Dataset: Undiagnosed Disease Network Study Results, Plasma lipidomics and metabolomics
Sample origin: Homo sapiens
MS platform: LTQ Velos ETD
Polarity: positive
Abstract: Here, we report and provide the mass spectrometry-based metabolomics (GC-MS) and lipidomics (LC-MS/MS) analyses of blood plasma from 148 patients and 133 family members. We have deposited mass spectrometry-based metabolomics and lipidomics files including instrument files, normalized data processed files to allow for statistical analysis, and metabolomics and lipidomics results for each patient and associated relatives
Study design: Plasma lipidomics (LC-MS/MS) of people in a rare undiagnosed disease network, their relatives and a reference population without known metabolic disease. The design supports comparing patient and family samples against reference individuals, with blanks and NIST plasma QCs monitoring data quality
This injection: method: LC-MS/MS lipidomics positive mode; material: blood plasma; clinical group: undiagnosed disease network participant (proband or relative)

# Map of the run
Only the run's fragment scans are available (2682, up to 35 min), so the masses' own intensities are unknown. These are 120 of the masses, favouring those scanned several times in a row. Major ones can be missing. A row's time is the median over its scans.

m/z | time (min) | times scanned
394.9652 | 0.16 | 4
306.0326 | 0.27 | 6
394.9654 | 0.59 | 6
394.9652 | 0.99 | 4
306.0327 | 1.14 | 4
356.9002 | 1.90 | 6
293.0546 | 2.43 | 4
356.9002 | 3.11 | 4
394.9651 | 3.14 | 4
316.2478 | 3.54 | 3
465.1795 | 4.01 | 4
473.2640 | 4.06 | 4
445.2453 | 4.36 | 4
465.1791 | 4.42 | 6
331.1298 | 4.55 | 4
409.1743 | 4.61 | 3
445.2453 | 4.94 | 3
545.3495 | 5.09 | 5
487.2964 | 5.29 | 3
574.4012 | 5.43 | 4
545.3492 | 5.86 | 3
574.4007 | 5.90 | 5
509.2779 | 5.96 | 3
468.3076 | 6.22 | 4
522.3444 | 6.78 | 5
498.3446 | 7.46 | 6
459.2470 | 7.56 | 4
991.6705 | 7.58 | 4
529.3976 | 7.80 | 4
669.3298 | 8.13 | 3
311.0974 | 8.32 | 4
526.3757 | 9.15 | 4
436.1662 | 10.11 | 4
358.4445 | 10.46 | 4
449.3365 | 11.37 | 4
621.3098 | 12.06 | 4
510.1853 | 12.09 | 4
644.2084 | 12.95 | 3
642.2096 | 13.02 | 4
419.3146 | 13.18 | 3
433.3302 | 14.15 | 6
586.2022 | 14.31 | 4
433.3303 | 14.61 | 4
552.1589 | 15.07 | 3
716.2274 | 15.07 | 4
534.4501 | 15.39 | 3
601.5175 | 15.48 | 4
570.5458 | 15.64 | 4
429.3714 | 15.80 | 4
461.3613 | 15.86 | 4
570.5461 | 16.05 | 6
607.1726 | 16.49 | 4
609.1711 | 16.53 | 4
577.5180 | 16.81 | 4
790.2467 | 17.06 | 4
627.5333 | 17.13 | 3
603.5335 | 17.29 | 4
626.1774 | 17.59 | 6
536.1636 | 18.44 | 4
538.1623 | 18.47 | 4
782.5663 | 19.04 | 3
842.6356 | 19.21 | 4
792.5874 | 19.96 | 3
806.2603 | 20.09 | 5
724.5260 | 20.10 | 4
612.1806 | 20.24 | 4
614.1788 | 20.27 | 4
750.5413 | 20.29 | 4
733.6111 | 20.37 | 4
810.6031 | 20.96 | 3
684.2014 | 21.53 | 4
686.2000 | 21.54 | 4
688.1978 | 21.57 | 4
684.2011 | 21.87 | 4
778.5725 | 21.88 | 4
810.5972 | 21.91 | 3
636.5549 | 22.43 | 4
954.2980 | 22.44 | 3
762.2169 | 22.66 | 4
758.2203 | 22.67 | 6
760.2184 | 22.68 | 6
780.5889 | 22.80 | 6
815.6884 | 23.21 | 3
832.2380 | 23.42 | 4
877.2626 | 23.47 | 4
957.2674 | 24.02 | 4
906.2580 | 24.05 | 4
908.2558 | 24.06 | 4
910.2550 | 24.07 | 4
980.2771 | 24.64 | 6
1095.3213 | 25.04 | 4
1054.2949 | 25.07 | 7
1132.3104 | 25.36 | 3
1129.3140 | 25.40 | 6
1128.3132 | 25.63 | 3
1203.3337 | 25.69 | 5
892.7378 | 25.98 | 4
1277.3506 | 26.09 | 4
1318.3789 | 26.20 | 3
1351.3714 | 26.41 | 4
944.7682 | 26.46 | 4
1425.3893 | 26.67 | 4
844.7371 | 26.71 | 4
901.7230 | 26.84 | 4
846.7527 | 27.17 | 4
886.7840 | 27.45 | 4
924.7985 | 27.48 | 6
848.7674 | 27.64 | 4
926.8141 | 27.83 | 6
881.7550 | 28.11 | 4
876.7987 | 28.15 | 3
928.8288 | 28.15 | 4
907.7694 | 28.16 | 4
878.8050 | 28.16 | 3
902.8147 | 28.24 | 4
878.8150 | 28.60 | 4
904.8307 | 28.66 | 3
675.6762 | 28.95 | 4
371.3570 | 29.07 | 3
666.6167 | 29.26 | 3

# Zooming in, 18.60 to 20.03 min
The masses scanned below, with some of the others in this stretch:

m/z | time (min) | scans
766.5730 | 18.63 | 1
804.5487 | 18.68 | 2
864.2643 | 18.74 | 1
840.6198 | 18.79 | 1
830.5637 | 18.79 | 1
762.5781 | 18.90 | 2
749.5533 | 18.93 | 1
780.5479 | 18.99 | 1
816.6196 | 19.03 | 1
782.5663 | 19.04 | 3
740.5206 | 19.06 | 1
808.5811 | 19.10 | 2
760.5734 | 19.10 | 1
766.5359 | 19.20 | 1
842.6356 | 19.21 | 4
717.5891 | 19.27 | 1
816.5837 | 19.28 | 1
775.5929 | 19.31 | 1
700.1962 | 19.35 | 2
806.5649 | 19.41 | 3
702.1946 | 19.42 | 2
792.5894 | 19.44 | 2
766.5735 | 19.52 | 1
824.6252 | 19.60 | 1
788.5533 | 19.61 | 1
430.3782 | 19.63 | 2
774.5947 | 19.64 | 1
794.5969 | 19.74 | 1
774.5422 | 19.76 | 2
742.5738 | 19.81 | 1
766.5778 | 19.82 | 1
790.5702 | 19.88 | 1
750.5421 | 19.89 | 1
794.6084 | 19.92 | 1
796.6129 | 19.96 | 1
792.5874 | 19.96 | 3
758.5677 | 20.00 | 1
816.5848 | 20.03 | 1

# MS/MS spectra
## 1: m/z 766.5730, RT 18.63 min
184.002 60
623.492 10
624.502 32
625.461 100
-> Likely the lipid PC 36:3 (C44H82NO8P, [M+H-H2O]+).
Peak assignments: m/z 625.461 C36H66O6P+ (loss of C8H15NO)

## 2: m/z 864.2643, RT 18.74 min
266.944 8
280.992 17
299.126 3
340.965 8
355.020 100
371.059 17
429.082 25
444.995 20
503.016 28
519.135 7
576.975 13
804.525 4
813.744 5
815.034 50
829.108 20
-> Likely siloxane background ion. This scan alone may not settle the call.

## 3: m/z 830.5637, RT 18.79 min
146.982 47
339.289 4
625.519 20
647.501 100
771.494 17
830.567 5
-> Likely formula C46H82NO8P ([M+Na]+, ion C46H82NNaO8P+). Class: Glycerophospholipids.
Peak assignments: m/z 830.567 C46H82NNaO8P+ precursor; m/z 771.494 C43H73NaO8P+ (loss of C3H9N); m/z 625.519 C41H69O4+; m/z 339.289 C21H39O3+; m/z 146.982 C2H5NaO4P+

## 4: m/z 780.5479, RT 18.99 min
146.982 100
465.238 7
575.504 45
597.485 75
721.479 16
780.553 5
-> Likely formula C42H80NO8P ([M+Na]+, ion C42H80NNaO8P+). Class: Glycerophospholipids.
Peak assignments: m/z 780.553 C42H80NNaO8P+ precursor; m/z 721.479 C39H71NaO8P+ (loss of C3H9N); m/z 575.504 C37H67O4+; m/z 465.238 C23H39NaO6P+; m/z 146.982 C2H5NaO4P+

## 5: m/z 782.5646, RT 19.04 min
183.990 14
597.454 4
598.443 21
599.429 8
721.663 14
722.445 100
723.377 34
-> Tentative composition C44H81NO8P+. This scan alone may not settle the call. Much of the strong signal is not assigned to this ion.

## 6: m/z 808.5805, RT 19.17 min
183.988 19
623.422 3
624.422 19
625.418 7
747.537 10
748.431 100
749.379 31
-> Ion formula C46H83NO8P+; adduct and structure open. This scan alone may not settle the call. Much of the strong signal is not assigned to this ion.

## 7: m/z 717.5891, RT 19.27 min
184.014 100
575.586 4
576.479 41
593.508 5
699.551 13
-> Tentative composition C40H82N2O6P+.

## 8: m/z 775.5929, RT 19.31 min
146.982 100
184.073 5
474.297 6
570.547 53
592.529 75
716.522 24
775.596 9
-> Tentative composition C42H84N2O8P+. Class: Glycerophospholipids. This scan alone may not settle the call.
Peak assignments: m/z 775.596 C42H84N2O8P+ precursor; m/z 716.522 C39H75NO8P+ (loss of C3H9N); m/z 592.529 C37H70NO4+ (loss of C5H14NO4P); m/z 474.297 C24H45NO6P+; m/z 184.073 C5H15NO4P+

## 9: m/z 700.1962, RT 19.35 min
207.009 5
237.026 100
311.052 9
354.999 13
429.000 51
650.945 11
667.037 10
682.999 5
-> Likely siloxane background ion. This scan alone may not settle the call.

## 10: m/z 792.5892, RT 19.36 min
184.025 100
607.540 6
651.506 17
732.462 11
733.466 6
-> Tentative composition C46H83NO7P+. This scan alone may not settle the call.

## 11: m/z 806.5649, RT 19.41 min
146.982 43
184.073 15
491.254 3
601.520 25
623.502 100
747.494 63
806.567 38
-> Likely the lipid PC 36:3 (C44H82NO8P, [M+Na]+).
Peak assignments: m/z 806.567 C44H82NNaO8P+ precursor; m/z 747.494 C41H73NaO8P+ (loss of C3H9N); m/z 601.520 C39H69O4+; m/z 146.982 C2H5NaO4P+

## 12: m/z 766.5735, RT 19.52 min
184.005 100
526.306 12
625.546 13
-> Tentative composition C44H81NO7P+.

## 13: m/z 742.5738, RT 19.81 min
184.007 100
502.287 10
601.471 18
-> Tentative composition C42H81NO7P+. This scan alone may not settle the call.

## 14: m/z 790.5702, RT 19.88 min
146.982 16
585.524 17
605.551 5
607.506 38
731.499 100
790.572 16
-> Likely formula C44H82NO7P ([M+Na]+, ion C44H82NNaO7P+). Class: Glycerophospholipids.
Peak assignments: m/z 790.572 C44H82NNaO7P+ precursor; m/z 731.499 C41H73NaO7P+ (loss of C3H9N); m/z 605.551 C39H73O4+ (loss of C5H9NNaO3P); m/z 585.524 C39H69O3+; m/z 146.982 C2H5NaO4P+

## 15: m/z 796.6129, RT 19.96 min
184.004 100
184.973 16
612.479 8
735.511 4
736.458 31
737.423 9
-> Tentative composition C46H85NO7P+. The selected precursor is its M+2 isotope peak.

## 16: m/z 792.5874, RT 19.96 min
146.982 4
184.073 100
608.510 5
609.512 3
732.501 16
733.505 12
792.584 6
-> Tentatively the lipid PC 38:4 (C46H84NO8P, [M+H-H2O]+). This scan alone may not settle the call.
Peak assignments: m/z 792.584 C46H83NO7P+ precursor; m/z 184.073 C5H15NO4P+

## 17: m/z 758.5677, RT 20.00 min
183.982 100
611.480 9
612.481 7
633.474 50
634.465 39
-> Ion formula C42H81NO8P+; adduct and structure open. This scan alone may not settle the call. Much of the strong signal is not assigned to this ion.

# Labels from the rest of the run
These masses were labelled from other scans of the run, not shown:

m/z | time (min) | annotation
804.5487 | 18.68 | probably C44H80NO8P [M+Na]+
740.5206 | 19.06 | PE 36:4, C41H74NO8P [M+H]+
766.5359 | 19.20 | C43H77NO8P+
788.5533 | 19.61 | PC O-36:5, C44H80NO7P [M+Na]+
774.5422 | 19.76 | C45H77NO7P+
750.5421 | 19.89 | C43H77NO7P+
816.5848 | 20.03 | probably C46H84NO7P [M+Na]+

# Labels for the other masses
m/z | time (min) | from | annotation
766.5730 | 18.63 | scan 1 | likely PC 36:3, C44H82NO8P [M+H-H2O]+
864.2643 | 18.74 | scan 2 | probably a siloxane background ion
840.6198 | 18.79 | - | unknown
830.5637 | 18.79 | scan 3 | probably C46H82NO8P [M+Na]+
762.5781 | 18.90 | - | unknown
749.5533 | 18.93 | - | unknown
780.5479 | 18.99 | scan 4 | probably C42H80NO8P [M+Na]+
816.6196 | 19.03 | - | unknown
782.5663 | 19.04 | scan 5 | tentatively C44H81NO8P+ (the spectrum may be mixed)
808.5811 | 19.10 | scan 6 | probably C46H83NO8P+ (the spectrum may be mixed)
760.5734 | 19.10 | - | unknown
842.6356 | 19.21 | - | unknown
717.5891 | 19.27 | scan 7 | tentatively C40H82N2O6P+
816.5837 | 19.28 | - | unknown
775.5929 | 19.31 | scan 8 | tentatively C42H84N2O8P+
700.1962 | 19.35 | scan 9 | probably a siloxane background ion
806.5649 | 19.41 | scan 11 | likely PC 36:3, C44H82NO8P [M+Na]+
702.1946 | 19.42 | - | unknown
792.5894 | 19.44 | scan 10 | tentatively C46H83NO7P+
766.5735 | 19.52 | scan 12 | tentatively C44H81NO7P+
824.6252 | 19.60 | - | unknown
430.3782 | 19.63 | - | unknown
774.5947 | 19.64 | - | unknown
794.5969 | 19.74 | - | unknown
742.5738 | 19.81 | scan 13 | tentatively C42H81NO7P+
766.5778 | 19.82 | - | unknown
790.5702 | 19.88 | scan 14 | probably C44H82NO7P [M+Na]+
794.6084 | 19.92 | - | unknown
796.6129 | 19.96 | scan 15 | perhaps an isotope peak of C46H85NO7P+
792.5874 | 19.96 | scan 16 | tentatively PC 38:4, C46H84NO8P [M+H-H2O]+
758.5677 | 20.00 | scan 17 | probably C42H81NO8P+ (the spectrum may be mixed)